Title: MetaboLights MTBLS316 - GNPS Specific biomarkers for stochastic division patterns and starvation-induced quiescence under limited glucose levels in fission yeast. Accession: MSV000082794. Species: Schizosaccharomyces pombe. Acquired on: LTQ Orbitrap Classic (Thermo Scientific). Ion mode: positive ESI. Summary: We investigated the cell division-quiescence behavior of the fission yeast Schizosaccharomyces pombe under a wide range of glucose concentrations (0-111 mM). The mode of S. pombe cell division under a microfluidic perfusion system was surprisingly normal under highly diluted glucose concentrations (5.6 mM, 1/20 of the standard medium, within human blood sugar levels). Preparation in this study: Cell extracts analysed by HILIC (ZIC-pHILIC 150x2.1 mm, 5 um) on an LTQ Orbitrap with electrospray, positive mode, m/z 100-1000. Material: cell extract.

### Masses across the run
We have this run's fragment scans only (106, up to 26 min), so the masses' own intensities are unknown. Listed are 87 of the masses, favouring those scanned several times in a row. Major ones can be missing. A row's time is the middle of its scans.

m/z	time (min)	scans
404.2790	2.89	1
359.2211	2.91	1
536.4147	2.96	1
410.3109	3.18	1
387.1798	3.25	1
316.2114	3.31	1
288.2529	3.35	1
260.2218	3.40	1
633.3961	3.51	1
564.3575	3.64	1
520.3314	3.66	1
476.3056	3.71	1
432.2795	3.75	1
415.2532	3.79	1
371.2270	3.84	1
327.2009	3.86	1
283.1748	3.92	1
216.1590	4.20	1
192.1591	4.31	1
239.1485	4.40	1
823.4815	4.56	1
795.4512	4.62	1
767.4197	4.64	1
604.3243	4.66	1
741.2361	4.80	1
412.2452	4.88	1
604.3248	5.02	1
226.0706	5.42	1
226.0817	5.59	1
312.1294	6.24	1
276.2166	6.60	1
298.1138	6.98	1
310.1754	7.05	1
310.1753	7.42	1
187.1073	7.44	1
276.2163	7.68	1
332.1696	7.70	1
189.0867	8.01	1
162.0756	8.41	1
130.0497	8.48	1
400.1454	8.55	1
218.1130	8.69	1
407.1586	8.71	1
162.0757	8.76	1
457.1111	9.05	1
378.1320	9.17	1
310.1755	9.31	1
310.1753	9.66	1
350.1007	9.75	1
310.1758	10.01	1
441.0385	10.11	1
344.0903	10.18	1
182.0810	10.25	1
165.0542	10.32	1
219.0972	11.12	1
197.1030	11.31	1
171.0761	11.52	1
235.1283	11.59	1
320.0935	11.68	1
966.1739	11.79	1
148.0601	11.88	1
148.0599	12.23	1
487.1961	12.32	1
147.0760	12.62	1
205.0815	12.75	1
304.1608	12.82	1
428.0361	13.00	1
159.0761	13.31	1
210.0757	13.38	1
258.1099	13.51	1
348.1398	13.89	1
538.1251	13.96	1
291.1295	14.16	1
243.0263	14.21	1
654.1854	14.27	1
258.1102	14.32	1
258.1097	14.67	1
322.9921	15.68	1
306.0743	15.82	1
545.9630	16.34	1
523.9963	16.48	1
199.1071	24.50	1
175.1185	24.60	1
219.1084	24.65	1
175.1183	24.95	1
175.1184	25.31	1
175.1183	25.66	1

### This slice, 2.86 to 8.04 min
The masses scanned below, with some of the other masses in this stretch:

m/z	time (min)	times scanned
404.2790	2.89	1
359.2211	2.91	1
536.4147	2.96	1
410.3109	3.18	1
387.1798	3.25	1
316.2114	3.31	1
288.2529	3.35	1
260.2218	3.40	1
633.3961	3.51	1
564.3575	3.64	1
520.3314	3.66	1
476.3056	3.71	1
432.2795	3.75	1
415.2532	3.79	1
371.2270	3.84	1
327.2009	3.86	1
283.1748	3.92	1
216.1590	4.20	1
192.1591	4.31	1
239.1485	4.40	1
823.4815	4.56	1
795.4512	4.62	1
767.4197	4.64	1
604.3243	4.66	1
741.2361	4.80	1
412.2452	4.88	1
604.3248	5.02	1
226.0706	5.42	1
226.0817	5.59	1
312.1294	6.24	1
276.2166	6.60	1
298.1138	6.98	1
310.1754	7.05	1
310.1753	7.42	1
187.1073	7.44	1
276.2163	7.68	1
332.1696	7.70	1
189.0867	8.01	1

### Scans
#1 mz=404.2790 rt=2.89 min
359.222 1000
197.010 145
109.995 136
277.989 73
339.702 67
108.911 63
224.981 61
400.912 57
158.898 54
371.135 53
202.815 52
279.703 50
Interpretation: Ion formula probably C24H38NO4+. A better scan would help confirm this.
Annotated peaks: 359.222 C22H31O4+ (C2H7N lost)

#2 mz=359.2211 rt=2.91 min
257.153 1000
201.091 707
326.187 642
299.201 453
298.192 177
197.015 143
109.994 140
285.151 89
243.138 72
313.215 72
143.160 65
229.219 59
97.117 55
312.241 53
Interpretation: Ion C22H31O4+, likely [M+H]+ of C22H30O4; structure open.
Annotated peaks: 326.187 C21H26O3+•; 313.215 C21H29O2+ (CH2O2 lost); 299.201 C20H27O2+ (C2H4O2 lost); 298.192 C20H26O2+•; 257.153 C17H21O2+; 243.138 C16H19O2+; 201.091 C13H13O2+
Structure candidates for C22H30O4 [M+H]+, most likely first: CCCC(CC(=O)O)c1c2c(cc3c1OC(C)C(C)C3)C=CC(C)(C)O2 (in silico): 5%; CC(=O)OC1CC(C)(C)C2CC(=O)c3cc(C(C)C)c(O)cc3C2(C)C1: 5%; COC(=O)C1(C)CCCC2(C)c3ccc(C(C)C)c(OC)c3C(=O)CC12: 5%; not listed: 85%

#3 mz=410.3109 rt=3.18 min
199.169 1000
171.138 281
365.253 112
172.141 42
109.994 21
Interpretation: Neutral losses: C2H7N to 365.253. Tentative formulas, best first: C20H44NO7+, score 0.48.

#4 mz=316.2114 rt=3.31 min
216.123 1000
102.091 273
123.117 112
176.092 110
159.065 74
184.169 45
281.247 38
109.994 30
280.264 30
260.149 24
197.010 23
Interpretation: Tentatively COC(=O)CCC(=O)OCCN1C(C)(C)CC(O)CC1(C)C (C16H29NO5, [M+H]+).
Annotated peaks: 216.123 C10H18NO4+; 184.169 C11H22NO+; 176.092 C7H14NO4+; 159.065 C7H11O4+; 123.117 C9H15+; 102.091 C5H12NO+
Structure candidates for C16H29NO5 [M+H]+, most likely first: COC(=O)CCC(=O)OCCN1C(C)(C)CC(O)CC1(C)C: 63%; C=C(CC(=O)OC)OOCCN1C(C)(C)CC(O)CC1(C)C: 6%; COC(=O)CCC(=O)OCCN1C(C)(C)CCC(O)C1(C)C: 3%; not listed: 28%

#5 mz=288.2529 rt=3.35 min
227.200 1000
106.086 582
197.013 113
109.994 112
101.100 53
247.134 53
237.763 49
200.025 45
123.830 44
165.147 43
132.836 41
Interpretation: Tentatively Lauryl diethanolamide, CCCCCCCCCCCC(=O)N(CCO)CCO or a related isomer (C16H33NO3, [M+H]+). Likely class: Fatty Acyls.
Annotated peaks: 227.200 C14H27O2+ (C2H7NO lost); 106.086 C4H12NO2+

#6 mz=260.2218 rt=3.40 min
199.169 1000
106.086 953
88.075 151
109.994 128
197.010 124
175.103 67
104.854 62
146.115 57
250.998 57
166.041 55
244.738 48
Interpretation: Ion C14H30NO3+, likely [M+H]+ of C14H29NO3; structure open. Likely class: Fatty Acyls.
Annotated peaks: 199.169 C12H23O2+ (C2H7NO lost); 106.086 C4H12NO2+; 88.075 C4H10NO+
Structure candidates for C14H29NO3 [M+H]+, most likely first: N,N-bis(2-hydroxyethyl)decanamide, CCCCCCCCCC(=O)N(CCO)CCO: 32%; not listed: 68%

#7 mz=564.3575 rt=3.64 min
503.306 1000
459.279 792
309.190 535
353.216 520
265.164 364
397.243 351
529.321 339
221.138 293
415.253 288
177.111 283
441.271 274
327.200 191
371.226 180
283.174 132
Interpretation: Tentatively dodecaethylene glycol, OCCOCCOCCOCCOCCOCCOCCOCCOCCOCCOCCOCCO (C24H50O13, [M+NH4]+).
Annotated peaks: 529.321 C24H49O12+ (H2O + NH3 lost); 503.306 C22H47O12+ (C2H7NO lost); 459.279 C20H43O11+; 415.253 C18H39O10+; 371.226 C16H35O9+; 327.200 C14H31O8+; 309.190 C14H29O7+; 283.174 C12H27O7+; 265.164 C12H25O6+; 221.138 C10H21O5+; 177.111 C8H17O4+
Structure candidates for C24H50O13 [M+NH4]+, most likely first: dodecaethylene glycol, OCCOCCOCCOCCOCCOCCOCCOCCOCCOCCOCCOCCO: 67%; not listed: 33%

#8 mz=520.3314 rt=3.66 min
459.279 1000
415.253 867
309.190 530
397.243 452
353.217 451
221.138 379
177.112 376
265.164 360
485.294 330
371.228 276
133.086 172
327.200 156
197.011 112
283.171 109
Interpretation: Tentatively undecaethylene glycol, OCCOCCOCCOCCOCCOCCOCCOCCOCCOCCOCCO (C22H46O12, [M+NH4]+).
Annotated peaks: 485.294 C22H45O11+ (H2O + NH3 lost); 459.279 C20H43O11+ (C2H7NO lost); 415.253 C18H39O10+; 371.228 C16H35O9+; 327.200 C14H31O8+; 265.164 C12H25O6+; 221.138 C10H21O5+; 177.112 C8H17O4+; 133.086 C6H13O3+
Structure candidates for C22H46O12 [M+NH4]+, most likely first: undecaethylene glycol, OCCOCCOCCOCCOCCOCCOCCOCCOCCOCCOCCO: 65%; not listed: 35%

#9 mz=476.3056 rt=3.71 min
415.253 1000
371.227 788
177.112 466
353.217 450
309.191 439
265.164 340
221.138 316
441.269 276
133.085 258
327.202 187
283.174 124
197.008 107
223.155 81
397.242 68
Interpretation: Tentatively decaethylene glycol, OCCOCCOCCOCCOCCOCCOCCOCCOCCOCCO (C20H42O11, [M+NH4]+).
Annotated peaks: 441.269 C20H41O10+ (H2O + NH3 lost); 415.253 C18H39O10+ (C2H7NO lost); 397.242 C18H37O9+; 371.227 C16H35O9+; 327.202 C14H31O8+; 283.174 C12H27O7+; 223.155 C10H23O5+; 221.138 C10H21O5+; 177.112 C8H17O4+; 133.085 C6H13O3+
Structure candidates for C20H42O11 [M+NH4]+, most likely first: decaethylene glycol, OCCOCCOCCOCCOCCOCCOCCOCCOCCOCCO: 53%; CC(O)OCCOCCOCCOCCOCCOCCOCCOCCOCCO (in silico): 5%; not listed: 42%

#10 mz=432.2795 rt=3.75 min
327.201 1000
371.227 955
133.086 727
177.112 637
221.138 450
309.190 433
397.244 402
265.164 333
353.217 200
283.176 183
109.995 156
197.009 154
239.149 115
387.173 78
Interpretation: Tentatively Nonaethylene glycol, OCCOCCOCCOCCOCCOCCOCCOCCOCCO (C18H38O10, [M+NH4]+).
Annotated peaks: 371.227 C16H35O9+ (C2H7NO lost); 353.217 C16H33O8+; 327.201 C14H31O8+; 283.176 C12H27O7+; 239.149 C10H23O6+; 221.138 C10H21O5+; 177.112 C8H17O4+; 133.086 C6H13O3+
Structure candidates for C18H38O10 [M+NH4]+, most likely first: Nonaethylene glycol, OCCOCCOCCOCCOCCOCCOCCOCCOCCO: 61%; CC(O)OCCOCCOCCOCCOCCOCCOCCOCCO (in silico): 4%; not listed: 35%

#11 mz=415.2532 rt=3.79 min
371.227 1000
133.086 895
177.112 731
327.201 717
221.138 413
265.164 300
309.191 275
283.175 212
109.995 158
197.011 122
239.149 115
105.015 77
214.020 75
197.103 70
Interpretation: Comes out with scan 10, and the two masses fit one molecule, C18H38O10, as [M+NH4]+ there and [M+H]+ here. [M+H]+ of C18H38O10, probably Nonaethylene glycol, OCCOCCOCCOCCOCCOCCOCCOCCOCCO.
Annotated peaks: 371.227 C16H35O9+ (C2H4O lost); 327.201 C14H31O8+ from *OCCOCCOCCOCCOCCOCCOCCO; 309.191 C14H29O7+ from *CCOCCOCCOCCOCCOCCOCCO; 283.175 C12H27O7+ from *OCCOCCOCCOCCOCCOCCO; 265.164 C12H25O6+ from *CCOCCOCCOCCOCCOCCO; 239.149 C10H23O6+ from *OCCOCCOCCOCCOCCO; 221.138 C10H21O5+ from *CCOCCOCCOCCOCCO; 177.112 C8H17O4+ from *CCOCCOCCOCCO; 133.086 C6H13O3+ from *CCOCCOCCO
Structure candidates for C18H38O10 [M+H]+, most likely first: Nonaethylene glycol, OCCOCCOCCOCCOCCOCCOCCOCCOCCO: 77%; not listed: 23%

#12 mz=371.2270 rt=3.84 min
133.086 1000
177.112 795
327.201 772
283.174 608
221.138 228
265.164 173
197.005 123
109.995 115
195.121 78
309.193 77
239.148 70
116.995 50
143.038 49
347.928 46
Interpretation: The ion is C16H35O9+.
Annotated peaks: 327.201 C14H31O8+ (C2H4O lost); 283.174 C12H27O7+ (C4H8O2 lost); 265.164 C12H25O6+; 239.148 C10H23O6+; 221.138 C10H21O5+; 195.121 C8H19O5+; 177.112 C8H17O4+; 133.086 C6H13O3+

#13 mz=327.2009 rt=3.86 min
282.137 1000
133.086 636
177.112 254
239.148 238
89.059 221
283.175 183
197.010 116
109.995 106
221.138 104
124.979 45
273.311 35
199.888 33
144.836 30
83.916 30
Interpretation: Ion formula probably C14H31O8+.
Annotated peaks: 283.175 C12H27O7+ (C2H4O lost); 239.148 C10H23O6+ (C4H8O2 lost); 221.138 C10H21O5+; 177.112 C8H17O4+; 133.086 C6H13O3+; 89.059 C4H9O2+

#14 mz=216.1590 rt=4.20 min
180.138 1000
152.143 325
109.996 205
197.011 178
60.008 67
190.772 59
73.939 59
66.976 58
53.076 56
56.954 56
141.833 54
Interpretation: Neutral losses: 2 H2O to 180.138, CH2O2 + H2O to 152.143. Fragments with one fitting formula: 152.143 C10H18N+. Tentative formulas, best first: C11H22NO3+, score 0.35.

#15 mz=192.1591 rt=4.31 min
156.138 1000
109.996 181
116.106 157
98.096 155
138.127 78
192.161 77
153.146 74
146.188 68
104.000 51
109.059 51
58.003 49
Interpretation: Tentatively Triisopropanolamine, CC(O)CN(CC(C)O)CC(C)O (C9H21NO3, [M+H]+).
Annotated peaks: 192.161 precursor; 156.138 C9H18NO+ (2 H2O lost); 138.127 C9H16N+ (3 H2O lost); 116.106 C6H14NO+ (C3H8O2 lost); 98.096 C6H12N+
Structure candidates for C9H21NO3 [M+H]+, most likely first: Triisopropanolamine, CC(O)CN(CC(C)O)CC(C)O: 63%; not listed: 37%

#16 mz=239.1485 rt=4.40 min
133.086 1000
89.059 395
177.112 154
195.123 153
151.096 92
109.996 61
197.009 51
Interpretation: [M+H]+ of C10H22O6, probably pentaethylene glycol, OCCOCCOCCOCCOCCO.
Annotated peaks: 195.123 C8H19O5+ (C2H4O lost); 177.112 C8H17O4+ from *CCOCCOCCOCCO; 151.096 C6H15O4+ from *OCCOCCOCCO; 133.086 C6H13O3+ from *CCOCCOCCO; 89.059 C4H9O2+ from *CCOCCO
Structure candidates for C10H22O6 [M+H]+, most likely first: pentaethylene glycol, OCCOCCOCCOCCOCCO: 88%; not listed: 12%

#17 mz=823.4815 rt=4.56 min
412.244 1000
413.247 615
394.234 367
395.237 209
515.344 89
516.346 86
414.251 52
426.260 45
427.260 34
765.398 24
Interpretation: Ion formula probably C36H77N2O14P2+. Another ion of the same compound would help confirm this.
Annotated peaks: 515.344 C23H52N2O8P+

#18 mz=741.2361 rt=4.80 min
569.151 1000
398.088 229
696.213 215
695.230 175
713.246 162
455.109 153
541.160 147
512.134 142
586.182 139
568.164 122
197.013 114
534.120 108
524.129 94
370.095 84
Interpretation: Neutral losses: CH3NO to 696.213, CH2O2 to 695.230.

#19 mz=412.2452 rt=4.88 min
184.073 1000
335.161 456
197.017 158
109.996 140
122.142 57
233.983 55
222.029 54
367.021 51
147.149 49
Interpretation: A weak lead: LPC 10:0, C18H38NO7P, [M+H]+.
Annotated peaks: 335.161 C15H28O6P+; 184.073 C5H15NO4P+

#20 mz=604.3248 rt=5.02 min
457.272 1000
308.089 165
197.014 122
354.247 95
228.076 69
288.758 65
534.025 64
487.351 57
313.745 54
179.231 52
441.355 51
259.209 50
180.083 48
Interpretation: Tentative formulas, best first: C31H51NNaO7S+, score 0.13.

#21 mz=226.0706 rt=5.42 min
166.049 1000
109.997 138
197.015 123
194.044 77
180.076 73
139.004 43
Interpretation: Neutral losses: C2H4O2 to 166.049. Tentative formulas, best first: C10H12NO5+, score 0.48.

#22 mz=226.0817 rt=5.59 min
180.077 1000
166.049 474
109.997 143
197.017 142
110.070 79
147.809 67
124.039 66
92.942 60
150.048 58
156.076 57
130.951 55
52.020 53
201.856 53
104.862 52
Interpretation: Ion C9H12N3O4+, likely [M+H]+ of C9H11N3O4; structure open.
Annotated peaks: 180.077 C8H10N3O2+ (CH2O2 lost); 166.049 C8H8NO3+ (CH4N2O lost); 156.076 C6H10N3O2+ (C3H2O2 lost); 124.039 C6H6NO2+; 110.070 C5H8N3+; 109.997 C3N3O2+
Structure candidates for C9H11N3O4 [M+H]+, most likely first: 3-(1H-imidazol-5-yl)-2-(2-oxopropanoylamino)propanoic acid, CC(=O)C(=O)NC(Cc1cnc[nH]1)C(=O)O (in silico): 12%; O=CCC(=O)NC(Cc1cnc[nH]1)C(=O)O (in silico): 5%; not listed: 83%

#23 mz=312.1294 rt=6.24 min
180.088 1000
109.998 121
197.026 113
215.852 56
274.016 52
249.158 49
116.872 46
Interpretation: Ion C12H18N5O5+, likely [M+H]+ of C12H17N5O5; structure open.
Annotated peaks: 180.088 C7H10N5O+; 109.998 C3N3O2+
Structure candidates for C12H17N5O5 [M+H]+, most likely first: N2,N2-Dimethylguanosine, CN(C)c1nc2c(ncn2C2OC(CO)C(O)C2O)c(=O)[nH]1: 49%; OCCNc1ncnc2c1ncn2C1OC(CO)C(O)C1O: 5%; CCNc1nc2c(ncn2C2OC(CO)C(O)C2O)c(=O)[nH]1: 3%; not listed: 43%

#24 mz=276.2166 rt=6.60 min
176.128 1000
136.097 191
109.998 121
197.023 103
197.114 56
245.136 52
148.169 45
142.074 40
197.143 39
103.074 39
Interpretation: Fragments with one fitting formula: 136.097 C5H14NO3+. Tentative formulas, best first: C14H30NO4+, score 0.38.

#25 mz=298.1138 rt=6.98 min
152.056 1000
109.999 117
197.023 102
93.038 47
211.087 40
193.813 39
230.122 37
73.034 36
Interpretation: The ion is C11H16N5O5+.
Annotated peaks: 152.056 C5H6N5O+; 109.999 C3N3O2+

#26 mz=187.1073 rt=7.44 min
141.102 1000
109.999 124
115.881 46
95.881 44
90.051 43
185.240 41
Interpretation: Ion C8H15N2O3+, likely [M+H]+ of C8H14N2O3; structure open. Likely class: Carboxylic acids and derivatives.
Annotated peaks: 141.102 C7H13N2O+ (CH2O2 lost)

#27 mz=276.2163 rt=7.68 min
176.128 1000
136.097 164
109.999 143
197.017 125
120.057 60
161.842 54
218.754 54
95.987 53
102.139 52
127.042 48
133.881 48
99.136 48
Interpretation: Ion formula probably C14H30NO4+.
Annotated peaks: 176.128 C8H18NO3+; 136.097 C5H14NO3+
Structure candidates for C14H29NO4 [M+H]+, most likely first: CC1(C)CC(O)CC(C)(C)N1CC(O)COCCO (in silico): 14%; not listed: 86%

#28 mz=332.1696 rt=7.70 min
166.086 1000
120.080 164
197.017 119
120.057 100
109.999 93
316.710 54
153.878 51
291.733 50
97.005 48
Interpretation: Fragments with one fitting formula: 120.080 C8H10N+. Tentative formulas, best first: C15H26NO7+, score 0.42.

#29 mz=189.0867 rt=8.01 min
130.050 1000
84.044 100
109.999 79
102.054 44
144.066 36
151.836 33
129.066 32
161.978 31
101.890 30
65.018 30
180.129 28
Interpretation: Ion formula probably C7H13N2O4+.
Annotated peaks: 130.050 C5H8NO3+ (C2H5NO lost); 102.054 C4H8NO2+ (C3H5NO2 lost); 84.044 C4H6NO+
Structure candidates for C7H12N2O4 [M+H]+, most likely first: Aceglutamide, CC(=O)NC(CCC(N)=O)C(=O)O: 21%; not listed: 79%

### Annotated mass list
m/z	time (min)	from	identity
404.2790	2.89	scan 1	tentatively C24H38NO4+
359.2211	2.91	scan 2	probably C22H30O4 [M+H]+
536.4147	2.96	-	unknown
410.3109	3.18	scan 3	unknown
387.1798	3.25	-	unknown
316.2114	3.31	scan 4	tentatively COC(=O)CCC(=O)OCCN1C(C)(C)CC(O)CC1(C)C, C16H29NO5 [M+H]+, usually a lab contaminant
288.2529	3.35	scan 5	tentatively Lauryl diethanolamide or an isomer, C16H33NO3 [M+H]+, usually a lab contaminant
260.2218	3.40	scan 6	probably C14H29NO3 [M+H]+
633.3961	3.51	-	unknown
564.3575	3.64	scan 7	tentatively dodecaethylene glycol, C24H50O13 [M+NH4]+, usually a lab contaminant
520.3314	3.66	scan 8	tentatively undecaethylene glycol, C22H46O12 [M+NH4]+, usually a lab contaminant
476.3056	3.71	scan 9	tentatively decaethylene glycol, C20H42O11 [M+NH4]+, usually a lab contaminant
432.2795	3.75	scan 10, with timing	probably [M+NH4]+ of the molecule that gives 415.2532 (likely Nonaethylene glycol), usually a lab contaminant
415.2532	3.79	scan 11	likely Nonaethylene glycol, C18H38O10 [M+H]+, usually a lab contaminant
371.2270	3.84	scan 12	C16H35O9+, in a PEG-type series, so probably a contaminant
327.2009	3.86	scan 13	tentatively C14H31O8+, in a PEG-type series, so probably a contaminant
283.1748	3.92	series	likely a PEG-type polymer or detergent, in a series with steps of C2H4O
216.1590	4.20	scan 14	unknown
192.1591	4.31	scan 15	tentatively Triisopropanolamine, C9H21NO3 [M+H]+, usually a lab contaminant
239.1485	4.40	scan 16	likely pentaethylene glycol, C10H22O6 [M+H]+, usually a lab contaminant
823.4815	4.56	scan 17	tentatively C36H77N2O14P2+
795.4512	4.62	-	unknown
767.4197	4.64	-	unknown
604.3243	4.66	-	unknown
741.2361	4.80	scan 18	unknown
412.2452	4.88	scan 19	tentatively LPC 10:0, C18H38NO7P [M+H]+
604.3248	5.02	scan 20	unknown
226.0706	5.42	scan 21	unknown
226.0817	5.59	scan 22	probably C9H11N3O4 [M+H]+
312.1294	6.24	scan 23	probably C12H17N5O5 [M+H]+
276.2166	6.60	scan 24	unknown
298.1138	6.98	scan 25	C11H16N5O5+
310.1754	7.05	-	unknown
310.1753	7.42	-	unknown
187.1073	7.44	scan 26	probably C8H14N2O3 [M+H]+
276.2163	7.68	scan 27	tentatively C14H30NO4+
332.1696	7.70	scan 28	unknown
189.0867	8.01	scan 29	tentatively C7H13N2O4+

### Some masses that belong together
- At 3.79 min, 2 masses probably come from one molecule, likely Nonaethylene glycol (C18H38O10), usually a lab contaminant: 415.2532 [M+H]+ and 432.2795 [M+NH4]+.